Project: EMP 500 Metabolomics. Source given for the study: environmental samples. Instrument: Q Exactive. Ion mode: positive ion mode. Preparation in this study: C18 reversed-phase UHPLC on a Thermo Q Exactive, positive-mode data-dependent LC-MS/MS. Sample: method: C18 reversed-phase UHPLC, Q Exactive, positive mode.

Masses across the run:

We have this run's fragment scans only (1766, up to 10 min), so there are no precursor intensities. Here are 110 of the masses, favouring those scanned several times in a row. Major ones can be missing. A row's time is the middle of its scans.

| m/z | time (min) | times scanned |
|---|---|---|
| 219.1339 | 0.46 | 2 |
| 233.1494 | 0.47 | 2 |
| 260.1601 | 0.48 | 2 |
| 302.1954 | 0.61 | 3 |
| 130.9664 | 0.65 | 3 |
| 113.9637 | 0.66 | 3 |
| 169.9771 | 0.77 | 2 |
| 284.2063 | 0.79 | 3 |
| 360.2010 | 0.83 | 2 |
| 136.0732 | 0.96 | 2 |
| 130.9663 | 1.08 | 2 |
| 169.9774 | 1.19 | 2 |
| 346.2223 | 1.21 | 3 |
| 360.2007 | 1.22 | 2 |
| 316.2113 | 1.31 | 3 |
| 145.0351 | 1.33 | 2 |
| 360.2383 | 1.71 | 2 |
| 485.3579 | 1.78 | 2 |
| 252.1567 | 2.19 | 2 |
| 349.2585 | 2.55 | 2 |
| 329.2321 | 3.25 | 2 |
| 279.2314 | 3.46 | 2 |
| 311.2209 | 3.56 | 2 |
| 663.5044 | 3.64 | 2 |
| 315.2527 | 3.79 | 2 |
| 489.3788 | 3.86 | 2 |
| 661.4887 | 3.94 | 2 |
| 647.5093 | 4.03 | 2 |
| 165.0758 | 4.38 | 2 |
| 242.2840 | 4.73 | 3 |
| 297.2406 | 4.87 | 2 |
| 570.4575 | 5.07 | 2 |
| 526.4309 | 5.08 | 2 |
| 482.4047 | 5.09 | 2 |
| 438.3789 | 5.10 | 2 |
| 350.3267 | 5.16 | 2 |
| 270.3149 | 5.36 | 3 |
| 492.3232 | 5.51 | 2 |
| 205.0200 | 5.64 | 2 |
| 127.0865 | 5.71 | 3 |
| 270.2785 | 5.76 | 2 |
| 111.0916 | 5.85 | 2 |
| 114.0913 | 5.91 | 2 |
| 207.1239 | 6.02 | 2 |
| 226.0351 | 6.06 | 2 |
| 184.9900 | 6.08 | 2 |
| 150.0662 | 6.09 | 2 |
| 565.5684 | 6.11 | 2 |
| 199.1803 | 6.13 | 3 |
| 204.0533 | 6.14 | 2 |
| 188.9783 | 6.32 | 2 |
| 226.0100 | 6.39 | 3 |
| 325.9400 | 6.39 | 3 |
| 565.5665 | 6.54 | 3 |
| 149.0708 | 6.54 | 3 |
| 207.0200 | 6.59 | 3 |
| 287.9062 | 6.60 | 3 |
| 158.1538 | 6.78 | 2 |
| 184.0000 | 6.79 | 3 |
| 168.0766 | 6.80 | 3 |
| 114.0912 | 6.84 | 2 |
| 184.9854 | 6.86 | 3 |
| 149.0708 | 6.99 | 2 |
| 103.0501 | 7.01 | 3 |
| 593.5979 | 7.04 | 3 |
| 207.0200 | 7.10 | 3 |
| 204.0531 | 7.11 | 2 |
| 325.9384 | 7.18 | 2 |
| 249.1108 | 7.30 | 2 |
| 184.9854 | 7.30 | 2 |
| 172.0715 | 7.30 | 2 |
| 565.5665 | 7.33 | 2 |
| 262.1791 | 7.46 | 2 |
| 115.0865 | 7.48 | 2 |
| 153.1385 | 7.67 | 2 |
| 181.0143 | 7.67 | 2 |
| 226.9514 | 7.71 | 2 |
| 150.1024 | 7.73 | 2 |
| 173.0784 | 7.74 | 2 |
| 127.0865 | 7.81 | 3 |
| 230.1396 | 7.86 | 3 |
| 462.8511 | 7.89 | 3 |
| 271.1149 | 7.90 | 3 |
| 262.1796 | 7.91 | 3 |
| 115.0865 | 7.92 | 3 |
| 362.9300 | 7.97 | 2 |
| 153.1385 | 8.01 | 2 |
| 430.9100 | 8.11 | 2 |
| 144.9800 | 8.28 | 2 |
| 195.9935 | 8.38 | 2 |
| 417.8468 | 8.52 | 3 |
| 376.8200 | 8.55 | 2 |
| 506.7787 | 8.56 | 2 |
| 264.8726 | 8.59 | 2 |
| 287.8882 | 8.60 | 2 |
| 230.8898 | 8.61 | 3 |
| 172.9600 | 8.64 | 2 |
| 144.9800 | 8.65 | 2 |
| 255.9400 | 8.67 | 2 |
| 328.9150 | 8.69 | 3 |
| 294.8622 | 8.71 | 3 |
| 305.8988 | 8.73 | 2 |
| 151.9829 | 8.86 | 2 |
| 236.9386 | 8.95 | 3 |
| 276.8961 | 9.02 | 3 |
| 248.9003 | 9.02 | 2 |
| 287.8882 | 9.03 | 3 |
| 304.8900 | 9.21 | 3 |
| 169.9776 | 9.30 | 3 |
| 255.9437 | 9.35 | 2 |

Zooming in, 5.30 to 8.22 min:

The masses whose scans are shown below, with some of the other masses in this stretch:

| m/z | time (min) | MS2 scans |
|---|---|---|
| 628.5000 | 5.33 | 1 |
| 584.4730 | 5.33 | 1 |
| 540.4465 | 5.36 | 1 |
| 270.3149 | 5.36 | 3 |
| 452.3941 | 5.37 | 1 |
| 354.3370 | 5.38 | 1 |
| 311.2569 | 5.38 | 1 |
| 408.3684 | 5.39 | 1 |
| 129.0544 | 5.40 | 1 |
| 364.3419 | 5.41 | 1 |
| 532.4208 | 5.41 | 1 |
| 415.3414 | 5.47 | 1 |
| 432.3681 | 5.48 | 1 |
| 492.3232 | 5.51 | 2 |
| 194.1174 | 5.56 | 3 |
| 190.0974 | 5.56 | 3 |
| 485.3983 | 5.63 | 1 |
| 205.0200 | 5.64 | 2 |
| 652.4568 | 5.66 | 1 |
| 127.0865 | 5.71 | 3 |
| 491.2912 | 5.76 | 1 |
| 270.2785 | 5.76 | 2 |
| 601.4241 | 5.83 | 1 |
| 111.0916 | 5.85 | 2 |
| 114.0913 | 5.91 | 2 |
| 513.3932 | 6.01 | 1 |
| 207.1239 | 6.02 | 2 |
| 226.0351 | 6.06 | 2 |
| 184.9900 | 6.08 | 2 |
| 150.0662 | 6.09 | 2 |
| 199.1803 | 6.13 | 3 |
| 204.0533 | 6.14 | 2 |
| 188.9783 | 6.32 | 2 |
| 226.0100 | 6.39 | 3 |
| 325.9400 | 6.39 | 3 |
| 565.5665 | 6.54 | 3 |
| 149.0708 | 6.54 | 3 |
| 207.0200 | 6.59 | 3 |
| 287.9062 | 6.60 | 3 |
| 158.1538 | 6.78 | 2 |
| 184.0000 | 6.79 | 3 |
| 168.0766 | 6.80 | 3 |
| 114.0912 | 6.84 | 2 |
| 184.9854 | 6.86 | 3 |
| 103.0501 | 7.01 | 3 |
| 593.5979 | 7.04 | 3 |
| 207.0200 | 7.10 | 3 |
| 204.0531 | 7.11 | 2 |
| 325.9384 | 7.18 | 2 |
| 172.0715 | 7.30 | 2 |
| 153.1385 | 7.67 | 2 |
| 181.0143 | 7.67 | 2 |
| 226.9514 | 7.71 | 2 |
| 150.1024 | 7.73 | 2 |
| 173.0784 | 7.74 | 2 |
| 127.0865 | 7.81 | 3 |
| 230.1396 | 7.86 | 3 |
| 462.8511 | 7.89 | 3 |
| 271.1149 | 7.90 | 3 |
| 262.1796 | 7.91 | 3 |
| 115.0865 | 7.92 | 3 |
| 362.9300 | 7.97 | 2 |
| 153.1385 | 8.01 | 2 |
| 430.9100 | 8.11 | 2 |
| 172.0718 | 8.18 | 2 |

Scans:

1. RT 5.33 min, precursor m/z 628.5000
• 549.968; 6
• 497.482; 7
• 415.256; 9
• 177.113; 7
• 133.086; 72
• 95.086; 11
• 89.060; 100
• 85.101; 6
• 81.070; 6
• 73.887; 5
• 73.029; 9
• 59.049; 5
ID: Tentatively CCCCCCCCCCCCCCOCCOCCOCCOCCOCCOCCOCCOCCOCCO or a related isomer (C32H66O10, [M+NH4]+). (p = 0.64).
Annotated peaks:
  415.256 = C18H39O10+
  177.113 = C8H17O4+
  133.086 = C6H13O3+
  95.086 = C7H11+
  89.060 = C4H9O2+
  85.101 = C6H13+
  81.070 = C6H9+
  73.029 = C3H5O2+
  59.049 = C3H7O+

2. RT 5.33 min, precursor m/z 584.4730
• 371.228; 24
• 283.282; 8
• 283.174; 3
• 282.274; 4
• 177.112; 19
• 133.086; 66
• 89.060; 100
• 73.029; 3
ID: Tentatively CCCCCCCCCCCCCCOCCOCCOCCOCCOCCOCCOCCOCCO or a related isomer (C30H62O9, [M+NH4]+). (p = 0.61). Likely class: Organooxygen compounds.
Annotated peaks:
  371.228 = C16H35O9+
  177.112 = C8H17O4+
  133.086 = C6H13O3+
  89.060 = C4H9O2+

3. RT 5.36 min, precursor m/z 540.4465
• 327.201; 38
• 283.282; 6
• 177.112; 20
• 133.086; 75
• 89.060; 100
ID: Tentatively CCCCCCCCCCCCCCOCCOCCOCCOCCOCCOCCOCCO or a related isomer (C28H58O8, [M+NH4]+). (p = 0.60). Likely class: Organooxygen compounds.
Annotated peaks:
  327.201 = C14H31O8+

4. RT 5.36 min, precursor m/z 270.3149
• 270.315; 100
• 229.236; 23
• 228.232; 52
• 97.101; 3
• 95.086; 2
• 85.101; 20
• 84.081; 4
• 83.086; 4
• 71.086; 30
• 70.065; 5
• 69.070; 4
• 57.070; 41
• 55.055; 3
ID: Composition C18H40N+; not identified further. A better scan would help confirm this. (p = 0.93).
Annotated peaks:
  270.315 = precursor
  97.101 = C7H13+
  85.101 = C6H13+
  83.086 = C6H11+
  71.086 = C5H11+
  69.070 = C5H9+
  57.070 = C4H9+
  55.055 = C4H7+

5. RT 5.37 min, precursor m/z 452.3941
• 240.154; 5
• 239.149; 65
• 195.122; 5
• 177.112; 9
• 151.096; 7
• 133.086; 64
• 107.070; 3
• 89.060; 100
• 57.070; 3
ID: Likely CCCCCCCCCCCCCCOCCOCCOCCOCCOCCO or a close isomer (C24H50O6, [M+NH4]+). (p = 0.75).
Annotated peaks:
  239.149 = C10H23O6+
  195.122 = C8H19O5+
  151.096 = C6H15O4+

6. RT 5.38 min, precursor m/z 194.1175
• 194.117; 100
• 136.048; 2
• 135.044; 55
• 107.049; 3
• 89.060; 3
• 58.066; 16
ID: Ion C11H16NO2+, likely [M]+ of C11H16NO2; structure open. (p = 0.88).
Possible structures for C11H16NO2 [M]+ (probability):
  (4-carboxyphenyl)methyl-trimethylazanium, C[N+](C)(C)Cc1ccc(C(=O)O)cc1, p=57%
  (3-carboxyphenyl)methyl-trimethylazanium, C[N+](C)(C)Cc1cccc(C(=O)O)c1, p=6%
  something else, p=37%
Annotated peaks:
  194.117 = precursor
  135.044 = C8H7O2+
  107.049 = C7H7O+
  58.066 = C3H8N+

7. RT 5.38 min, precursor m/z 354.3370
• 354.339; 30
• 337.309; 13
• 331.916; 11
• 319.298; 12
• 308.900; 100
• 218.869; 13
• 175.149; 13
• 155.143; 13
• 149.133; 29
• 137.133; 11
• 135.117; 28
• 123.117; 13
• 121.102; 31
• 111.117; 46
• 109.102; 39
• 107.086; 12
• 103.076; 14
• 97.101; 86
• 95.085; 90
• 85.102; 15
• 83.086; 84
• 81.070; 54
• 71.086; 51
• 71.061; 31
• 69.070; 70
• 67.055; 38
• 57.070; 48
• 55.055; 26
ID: Composition C22H44NO2+; not identified further. (p = 1.00).
Annotated peaks:
  354.339 = precursor
  337.309 = C22H41O2+
  319.298 = C22H39O+
  175.149 = C13H19+
  155.143 = C10H19O+
  149.133 = C11H17+
  137.133 = C10H17+
  135.117 = C10H15+
  123.117 = C9H15+
  121.102 = C9H13+
  111.117 = C8H15+
  109.102 = C8H13+
  107.086 = C8H11+
  103.076 = C5H11O2+
  97.101 = C7H13+
  95.085 = C7H11+
  85.102 = C6H13+
  83.086 = C6H11+
  81.070 = C6H9+
  71.086 = C5H11+
  69.070 = C5H9+
  67.055 = C5H7+
  57.070 = C4H9+
  55.055 = C4H7+

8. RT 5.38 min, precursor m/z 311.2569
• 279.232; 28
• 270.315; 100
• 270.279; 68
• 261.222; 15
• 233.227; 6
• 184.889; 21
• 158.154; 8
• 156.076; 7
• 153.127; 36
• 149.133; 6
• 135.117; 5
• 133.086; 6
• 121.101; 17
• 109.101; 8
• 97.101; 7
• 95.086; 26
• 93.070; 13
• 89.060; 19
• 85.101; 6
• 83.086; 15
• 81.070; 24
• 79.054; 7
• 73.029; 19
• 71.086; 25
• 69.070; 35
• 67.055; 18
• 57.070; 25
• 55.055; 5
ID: Tentative composition C19H35O3+. A better scan would help confirm this. (p = 0.90).
Annotated peaks:
  279.232 = C18H31O2+
  261.222 = C18H29O+
  233.227 = C17H29+
  153.127 = C10H17O+
  149.133 = C11H17+
  135.117 = C10H15+
  121.101 = C9H13+
  109.101 = C8H13+
  97.101 = C7H13+
  95.086 = C7H11+
  93.070 = C7H9+
  85.101 = C6H13+
  83.086 = C6H11+
  81.070 = C6H9+
  79.054 = C6H7+
  73.029 = C3H5O2+
  71.086 = C5H11+
  69.070 = C5H9+
  67.055 = C5H7+
  57.070 = C4H9+
  55.055 = C4H7+

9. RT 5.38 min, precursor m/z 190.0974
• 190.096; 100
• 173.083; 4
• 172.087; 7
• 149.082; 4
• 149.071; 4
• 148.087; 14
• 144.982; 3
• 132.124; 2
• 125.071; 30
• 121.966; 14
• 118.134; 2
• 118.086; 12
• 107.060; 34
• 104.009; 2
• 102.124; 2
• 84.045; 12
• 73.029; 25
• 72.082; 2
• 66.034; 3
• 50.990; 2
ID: Precursor loses H2O to 172.087, C2H2O to 148.087. Low-mass fragments fit 148.087 C8H10N3+, 107.060 C6H7N2+, 84.045 C4H6NO+, 66.034 C4H4N+. Often a marker: 84.045 (glutamate or glutamine fragment); isomers are possible.

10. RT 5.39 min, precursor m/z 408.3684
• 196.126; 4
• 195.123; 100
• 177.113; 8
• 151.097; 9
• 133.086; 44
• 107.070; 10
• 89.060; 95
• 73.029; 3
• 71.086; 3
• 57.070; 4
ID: Tentatively 2-[2-[2-(2-tetradecoxyethoxy)ethoxy]ethoxy]ethanol, CCCCCCCCCCCCCCOCCOCCOCCOCCO or a related isomer (C22H46O5, [M+NH4]+). (p = 0.64).
Annotated peaks:
  195.123 = C8H19O5+
  151.097 = C6H15O4+
  107.070 = C4H11O3+

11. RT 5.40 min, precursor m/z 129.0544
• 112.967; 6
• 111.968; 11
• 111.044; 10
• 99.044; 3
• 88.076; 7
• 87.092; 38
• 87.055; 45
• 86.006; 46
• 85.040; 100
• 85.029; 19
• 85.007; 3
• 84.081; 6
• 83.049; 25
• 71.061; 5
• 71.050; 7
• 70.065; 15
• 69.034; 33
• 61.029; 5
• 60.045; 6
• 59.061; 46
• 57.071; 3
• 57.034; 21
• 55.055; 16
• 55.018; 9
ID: Precursor loses H2O to 111.044, CH2O2 to 83.049, C2H4O2 to 69.034, C2H2O3 to 55.055. Low-mass fragments fit 87.055 C3H7N2O+, 85.040 C3H5N2O+, 85.029 C4H5O2+, 71.061 C3H7N2+, 71.050 C4H7O+, 69.034 C4H5O+, 60.045 C2H6NO+, 59.061 C2H7N2+, 57.034 C3H5O+, 55.055 C4H7+, 55.018 C3H3O+.

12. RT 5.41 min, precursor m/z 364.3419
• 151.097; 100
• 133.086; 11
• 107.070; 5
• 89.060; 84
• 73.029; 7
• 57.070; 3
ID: Tentatively 2-[2-(2-tetradecoxyethoxy)ethoxy]ethanol, CCCCCCCCCCCCCCOCCOCCOCCO or a related isomer (C20H42O4, [M+NH4]+). (p = 0.59).
Annotated peaks:
  151.097 = C6H15O4+
  107.070 = C4H11O3+
  73.029 = C3H5O2+

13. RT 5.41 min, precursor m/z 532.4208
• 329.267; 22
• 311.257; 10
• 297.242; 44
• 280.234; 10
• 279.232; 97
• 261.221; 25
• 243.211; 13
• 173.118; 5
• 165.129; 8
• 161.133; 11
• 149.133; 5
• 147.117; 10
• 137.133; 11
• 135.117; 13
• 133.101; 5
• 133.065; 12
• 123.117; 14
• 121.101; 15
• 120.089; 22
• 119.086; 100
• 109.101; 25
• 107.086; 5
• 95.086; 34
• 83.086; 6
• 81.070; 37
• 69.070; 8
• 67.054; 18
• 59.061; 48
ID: Low-mass fragments fit 173.118 C9H17O3+, 161.133 C12H17+, 149.133 C11H17+, 147.117 C11H15+, 137.133 C10H17+, 135.117 C10H15+, 133.101 C10H13+, 123.117 C9H15+, 121.101 C9H13+, 119.086 C9H11+, 109.101 C8H13+, 107.086 C8H11+, 95.086 C7H11+, 83.086 C6H11+, 81.070 C6H9+, 69.070 C5H9+, 67.054 C5H7+, 59.061 C2H7N2+. Candidate ion formulas, none certain: C30H54N5O3+, score 0.11.

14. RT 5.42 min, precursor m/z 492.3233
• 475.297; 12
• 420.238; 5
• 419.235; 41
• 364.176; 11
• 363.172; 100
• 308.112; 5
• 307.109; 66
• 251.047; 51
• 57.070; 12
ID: Tentatively bis(2,4-ditert-butylphenyl) hydrogen phosphate, CC(C)(C)c1ccc(OP(=O)(O)Oc2ccc(C(C)(C)C)cc2C(C)(C)C)c(C(C)(C)C)c1 (C28H43O4P, [M+NH4]+). (p = 0.64). Likely class: Organic phosphoric acids and derivatives.
Possible structures for C28H43O4P [M+NH4]+ (probability):
  bis(2,4-ditert-butylphenyl) hydrogen phosphate, CC(C)(C)c1ccc(OP(=O)(O)Oc2ccc(C(C)(C)C)cc2C(C)(C)C)c(C(C)(C)C)c1, p=64%
  bis(2,6-ditert-butylphenyl) hydrogen phosphate, CC(C)(C)c1cccc(C(C)(C)C)c1OP(=O)(O)Oc1c(C(C)(C)C)cccc1C(C)(C)C, p=4%
  bis(3,5-ditert-butylphenyl) hydrogen phosphate, CC(C)(C)c1cc(OP(=O)(O)Oc2cc(C(C)(C)C)cc(C(C)(C)C)c2)cc(C(C)(C)C)c1, p=3%
  something else, p=29%
Annotated peaks:
  475.297 = C28H44O4P+
  419.235 = C24H36O4P+
  363.172 = C20H28O4P+
  307.109 = C16H20O4P+
  251.047 = C12H12O4P+
  57.070 = C4H9+

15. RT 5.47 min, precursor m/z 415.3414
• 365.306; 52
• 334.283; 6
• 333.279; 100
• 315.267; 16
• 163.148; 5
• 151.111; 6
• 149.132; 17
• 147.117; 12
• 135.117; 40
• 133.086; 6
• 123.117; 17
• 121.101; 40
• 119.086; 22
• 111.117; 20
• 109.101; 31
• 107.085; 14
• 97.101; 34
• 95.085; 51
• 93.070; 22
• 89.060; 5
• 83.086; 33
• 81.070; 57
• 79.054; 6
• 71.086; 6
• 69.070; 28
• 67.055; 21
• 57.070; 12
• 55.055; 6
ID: Ion C24H47O5+, likely [M+H]+ of C24H46O5; structure open. (p = 0.98).
Annotated peaks:
  365.306 = C23H41O3+
  333.279 = C22H37O2+
  315.267 = C22H35O+
  163.148 = C12H19+
  151.111 = C10H15O+
  149.132 = C11H17+
  147.117 = C11H15+
  135.117 = C10H15+
  123.117 = C9H15+
  121.101 = C9H13+
  119.086 = C9H11+
  111.117 = C8H15+
  109.101 = C8H13+
  107.085 = C8H11+
  97.101 = C7H13+
  95.085 = C7H11+
  93.070 = C7H9+
  83.086 = C6H11+
  81.070 = C6H9+
  79.054 = C6H7+
  71.086 = C5H11+
  69.070 = C5H9+
  67.055 = C5H7+
  57.070 = C4H9+
  55.055 = C4H7+

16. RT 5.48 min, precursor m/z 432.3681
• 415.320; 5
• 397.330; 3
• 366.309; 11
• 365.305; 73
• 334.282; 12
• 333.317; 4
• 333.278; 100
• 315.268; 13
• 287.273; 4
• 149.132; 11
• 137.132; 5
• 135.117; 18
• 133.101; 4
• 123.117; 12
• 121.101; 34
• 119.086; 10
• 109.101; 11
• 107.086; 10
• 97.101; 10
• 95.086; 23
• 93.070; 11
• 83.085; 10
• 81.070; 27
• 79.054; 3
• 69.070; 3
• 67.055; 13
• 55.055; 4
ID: Comes out with scan 15, and together they fit one molecule, C24H46O5, as [M+H]+ there and [M+NH4]+ here. Without that clue: Candidate ion formulas, none certain: C24H50NO5+, score 0.59. Top candidate: [M+NH4]+ of C24H46O5. Assuming C24H50NO5+: assigned product ions: 365.305 C23H41O3+, 333.278 C22H37O2+, 315.268 C22H35O+, 149.132 C11H17+, 137.132 C10H17+, 135.117 C10H15+, 133.101 C10H13+, 123.117 C9H15+, 121.101 C9H13+, 119.086 C9H11+, 109.101 C8H13+, 107.086 C8H11+, 97.101 C7H13+, 95.086 C7H11+, 93.070 C7H9+, 83.085 C6H11+, 81.070 C6H9+, 67.055 C5H7+.

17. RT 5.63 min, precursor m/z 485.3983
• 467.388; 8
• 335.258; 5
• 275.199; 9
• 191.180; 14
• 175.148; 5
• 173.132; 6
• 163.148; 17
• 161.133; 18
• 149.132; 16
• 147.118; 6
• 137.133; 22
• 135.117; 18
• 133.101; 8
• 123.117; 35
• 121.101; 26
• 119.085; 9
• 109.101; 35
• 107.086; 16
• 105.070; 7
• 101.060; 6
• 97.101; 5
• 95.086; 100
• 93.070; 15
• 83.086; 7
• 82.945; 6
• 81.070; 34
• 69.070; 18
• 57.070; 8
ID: Ion C32H53O3+, likely [M+H]+ of C32H52O3; structure open. (p = 0.92).
Possible structures for C32H52O3 [M+H]+ (probability):
  CC(=O)OC1CCC2(C)C(CCC3(C)C2CCC2C4C5OCC4(CCC5(C)C)CCC23C)C1(C)C, p=7%
  CC(=O)OC1CCC2(C)C3=C(CCC2C1(C)C)C1(C)CCC(C(C)CCC(=O)C(C)C)C1(C)CC3, p=6%
  CC(=O)OC1CCC23CC24CCC2(C)C(C(C)CCC(=O)C(C)C)CCC2(C)C4CCC3C1(C)C, p=3%
  CC(=O)OC1CC(C)(C)C2CCC3(C)C(CCC4C5C6OCC5(CCC6(C)C)CCC43C)C2(C)C1, p=3%
  something else, p=81%
Annotated peaks:
  467.388 = C32H51O2+
  335.258 = C21H35O3+
  275.199 = C18H27O2+
  191.180 = C14H23+
  175.148 = C13H19+
  173.132 = C13H17+
  163.148 = C12H19+
  161.133 = C12H17+
  149.132 = C11H17+
  147.118 = C11H15+
  137.133 = C10H17+
  135.117 = C10H15+
  133.101 = C10H13+
  123.117 = C9H15+
  121.101 = C9H13+
  119.085 = C9H11+
  109.101 = C8H13+
  107.086 = C8H11+
  105.070 = C8H9+
  101.060 = C5H9O2+
  97.101 = C7H13+
  95.086 = C7H11+
  93.070 = C7H9+
  83.086 = C6H11+
  81.070 = C6H9+
  69.070 = C5H9+
  57.070 = C4H9+

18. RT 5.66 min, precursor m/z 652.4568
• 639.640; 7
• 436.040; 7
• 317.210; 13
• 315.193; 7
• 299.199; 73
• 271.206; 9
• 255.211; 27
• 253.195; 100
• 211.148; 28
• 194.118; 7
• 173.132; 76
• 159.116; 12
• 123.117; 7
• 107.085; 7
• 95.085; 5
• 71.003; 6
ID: Ion C40H62NO6+, likely [M+NH4]+ of C40H58O6; structure open. (p = 0.96).
Annotated peaks:
  317.210 = C20H29O3+
  299.199 = C20H27O2+
  271.206 = C19H27O+
  255.211 = C19H27+
  253.195 = C19H25+
  211.148 = C16H19+
  194.118 = C11H16NO2+
  173.132 = C13H17+
  159.116 = C12H15+
  123.117 = C9H15+
  107.085 = C8H11+
  95.085 = C7H11+

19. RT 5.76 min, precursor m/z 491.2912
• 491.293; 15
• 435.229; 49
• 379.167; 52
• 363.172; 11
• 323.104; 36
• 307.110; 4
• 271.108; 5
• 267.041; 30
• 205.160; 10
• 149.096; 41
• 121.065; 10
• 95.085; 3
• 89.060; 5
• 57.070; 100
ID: Ion C28H44O5P+, likely [M+H]+ of C28H43O5P; structure open. (p = 0.97).
Annotated peaks:
  491.293 = precursor
  435.229 = C24H36O5P+
  379.167 = C20H28O5P+
  363.172 = C20H28O4P+
  323.104 = C16H20O5P+
  307.110 = C16H20O4P+
  271.108 = C13H20O4P+
  267.041 = C12H12O5P+
  205.160 = C14H21O+
  149.096 = C10H13O+
  121.065 = C8H9O+
  57.070 = C4H9+

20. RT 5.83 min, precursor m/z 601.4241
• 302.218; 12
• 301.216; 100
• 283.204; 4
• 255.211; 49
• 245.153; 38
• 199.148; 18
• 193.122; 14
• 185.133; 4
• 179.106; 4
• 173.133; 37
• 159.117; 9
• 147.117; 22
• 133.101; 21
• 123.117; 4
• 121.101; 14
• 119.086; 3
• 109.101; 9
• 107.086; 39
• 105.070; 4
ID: Composition C40H57O4+; not identified further. (p = 0.96).
Annotated peaks:
  301.216 = C20H29O2+
  255.211 = C19H27+
  245.153 = C16H21O2+
  199.148 = C15H19+
  193.122 = C12H17O2+
  185.133 = C14H17+
  173.133 = C13H17+
  159.117 = C12H15+
  147.117 = C11H15+
  133.101 = C10H13+
  123.117 = C9H15+
  121.101 = C9H13+
  109.101 = C8H13+
  107.086 = C8H11+
  105.070 = C8H9+

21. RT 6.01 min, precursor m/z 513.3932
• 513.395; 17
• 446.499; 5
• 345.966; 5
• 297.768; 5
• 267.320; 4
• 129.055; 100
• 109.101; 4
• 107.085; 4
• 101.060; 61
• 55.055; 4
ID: Tentative composition C33H53O4+. (p = 0.84).
Annotated peaks:
  513.395 = precursor
  129.055 = C6H9O3+
  109.101 = C8H13+
  107.085 = C8H11+
  101.060 = C5H9O2+

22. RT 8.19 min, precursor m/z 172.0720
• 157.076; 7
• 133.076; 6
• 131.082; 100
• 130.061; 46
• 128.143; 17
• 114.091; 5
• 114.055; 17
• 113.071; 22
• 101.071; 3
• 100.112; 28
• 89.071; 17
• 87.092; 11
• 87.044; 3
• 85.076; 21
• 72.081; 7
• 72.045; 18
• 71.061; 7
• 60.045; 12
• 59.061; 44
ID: Ion C6H10N3O3+, likely [M+H]+ of C6H9N3O3; structure open. (p = 0.89).
Possible structures for C6H9N3O3 [M+H]+ (probability):
  CC(=O)NC1CNC(=O)NC1=O (in silico), p=7%
  N-[(2,5-dioxoimidazolidin-4-yl)methyl]acetamide, CC(=O)NCC1NC(=O)NC1=O, p=6%
  N-(3-methyl-2,5-dioxoimidazolidin-4-yl)acetamide, CC(=O)NC1C(=O)NC(=O)N1C, p=4%
  something else, p=83%
Annotated peaks:
  130.061 = C4H8N3O2+
  114.055 = C5H8NO2+
  113.071 = C5H9N2O+
  89.071 = C3H9N2O+
  85.076 = C4H9N2+
  72.081 = C4H10N+
  72.045 = C3H6NO+
  71.061 = C3H7N2+
  60.045 = C2H6NO+
  59.061 = C2H7N2+

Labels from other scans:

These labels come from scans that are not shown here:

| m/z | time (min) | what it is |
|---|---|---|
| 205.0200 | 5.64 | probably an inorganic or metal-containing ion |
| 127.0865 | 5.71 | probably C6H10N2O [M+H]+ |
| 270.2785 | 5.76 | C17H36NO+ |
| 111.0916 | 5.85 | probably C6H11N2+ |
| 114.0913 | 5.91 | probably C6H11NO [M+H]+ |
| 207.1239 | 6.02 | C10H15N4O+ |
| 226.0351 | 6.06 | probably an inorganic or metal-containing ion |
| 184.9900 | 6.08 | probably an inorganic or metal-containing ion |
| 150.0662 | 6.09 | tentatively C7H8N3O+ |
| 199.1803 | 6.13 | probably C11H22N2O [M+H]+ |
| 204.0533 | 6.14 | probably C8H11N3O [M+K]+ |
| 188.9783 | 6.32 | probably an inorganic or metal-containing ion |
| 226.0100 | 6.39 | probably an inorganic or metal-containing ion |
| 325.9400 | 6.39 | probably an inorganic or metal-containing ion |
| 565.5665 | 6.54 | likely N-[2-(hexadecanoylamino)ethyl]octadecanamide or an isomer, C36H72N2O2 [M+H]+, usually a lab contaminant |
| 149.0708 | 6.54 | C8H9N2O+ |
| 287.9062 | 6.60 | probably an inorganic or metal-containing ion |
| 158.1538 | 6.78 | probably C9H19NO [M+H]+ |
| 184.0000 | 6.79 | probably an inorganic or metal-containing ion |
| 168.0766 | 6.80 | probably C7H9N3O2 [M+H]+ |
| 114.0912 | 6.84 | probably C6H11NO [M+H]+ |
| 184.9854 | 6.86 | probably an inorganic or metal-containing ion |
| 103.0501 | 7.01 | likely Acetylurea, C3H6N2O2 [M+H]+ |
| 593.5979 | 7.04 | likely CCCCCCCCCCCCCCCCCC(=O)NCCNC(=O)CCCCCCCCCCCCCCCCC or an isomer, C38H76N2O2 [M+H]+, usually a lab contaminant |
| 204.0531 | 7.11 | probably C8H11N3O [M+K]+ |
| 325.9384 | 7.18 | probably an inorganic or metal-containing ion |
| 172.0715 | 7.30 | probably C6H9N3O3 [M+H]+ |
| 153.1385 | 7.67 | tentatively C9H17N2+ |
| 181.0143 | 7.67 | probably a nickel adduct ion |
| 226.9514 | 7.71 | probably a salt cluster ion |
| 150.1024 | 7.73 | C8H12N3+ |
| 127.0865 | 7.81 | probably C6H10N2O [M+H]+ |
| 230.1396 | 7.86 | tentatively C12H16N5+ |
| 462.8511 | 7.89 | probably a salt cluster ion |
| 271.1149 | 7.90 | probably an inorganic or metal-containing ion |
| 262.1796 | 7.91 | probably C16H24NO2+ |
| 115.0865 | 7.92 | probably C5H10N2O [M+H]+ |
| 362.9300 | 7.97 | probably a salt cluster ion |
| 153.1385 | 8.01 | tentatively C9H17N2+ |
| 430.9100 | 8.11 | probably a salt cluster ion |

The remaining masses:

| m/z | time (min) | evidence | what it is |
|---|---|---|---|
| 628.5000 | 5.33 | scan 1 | tentatively CCCCCCCCCCCCCCOCCOCCOCCOCCOCCOCCOCCOCCOCCO or an isomer, C32H66O10 [M+NH4]+, usually a lab contaminant |
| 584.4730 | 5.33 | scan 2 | tentatively CCCCCCCCCCCCCCOCCOCCOCCOCCOCCOCCOCCOCCO or an isomer, C30H62O9 [M+NH4]+, usually a lab contaminant |
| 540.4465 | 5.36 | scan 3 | tentatively CCCCCCCCCCCCCCOCCOCCOCCOCCOCCOCCOCCO or an isomer, C28H58O8 [M+NH4]+, usually a lab contaminant |
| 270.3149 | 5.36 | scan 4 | probably C18H40N+ |
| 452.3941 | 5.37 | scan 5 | likely CCCCCCCCCCCCCCOCCOCCOCCOCCOCCO or an isomer, C24H50O6 [M+NH4]+, usually a lab contaminant |
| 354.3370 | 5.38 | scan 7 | C22H44NO2+ |
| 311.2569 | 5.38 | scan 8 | tentatively C19H35O3+ |
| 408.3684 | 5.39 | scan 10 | tentatively 2-[2-[2-(2-tetradecoxyethoxy)ethoxy]ethoxy]ethanol or an isomer, C22H46O5 [M+NH4]+, usually a lab contaminant |
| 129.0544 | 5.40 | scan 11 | unlabelled |
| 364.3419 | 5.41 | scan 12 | tentatively 2-[2-(2-tetradecoxyethoxy)ethoxy]ethanol or an isomer, C20H42O4 [M+NH4]+, usually a lab contaminant |
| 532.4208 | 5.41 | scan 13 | unlabelled |
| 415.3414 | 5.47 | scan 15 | probably C24H46O5 [M+H]+ |
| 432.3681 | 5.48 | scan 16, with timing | probably [M+NH4]+ of the molecule that gives 415.3414 (C24H46O5) |
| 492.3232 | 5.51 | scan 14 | tentatively bis(2,4-ditert-butylphenyl) hydrogen phosphate, C28H43O4P [M+NH4]+, usually a lab contaminant |
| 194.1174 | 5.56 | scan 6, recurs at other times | probably C11H16NO2 [M]+ (perhaps background, or a peak's tail) |
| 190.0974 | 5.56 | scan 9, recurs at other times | unlabelled (perhaps background, or a peak's tail) |
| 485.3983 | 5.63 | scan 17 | probably C32H52O3 [M+H]+ |
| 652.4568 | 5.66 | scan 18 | probably C40H58O6 [M+NH4]+ |
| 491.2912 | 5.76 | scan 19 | probably C28H43O5P [M+H]+ |
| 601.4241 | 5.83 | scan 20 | C40H57O4+ |
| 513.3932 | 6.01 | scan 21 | tentatively C33H53O4+ |
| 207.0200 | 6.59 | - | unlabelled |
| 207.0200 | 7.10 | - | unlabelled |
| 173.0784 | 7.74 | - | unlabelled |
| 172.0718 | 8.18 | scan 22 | probably C6H9N3O3 [M+H]+ |

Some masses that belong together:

- At 5.47 min, 2 masses probably come from one molecule, C24H46O5: 415.3414 [M+H]+ and 432.3681 [M+NH4]+.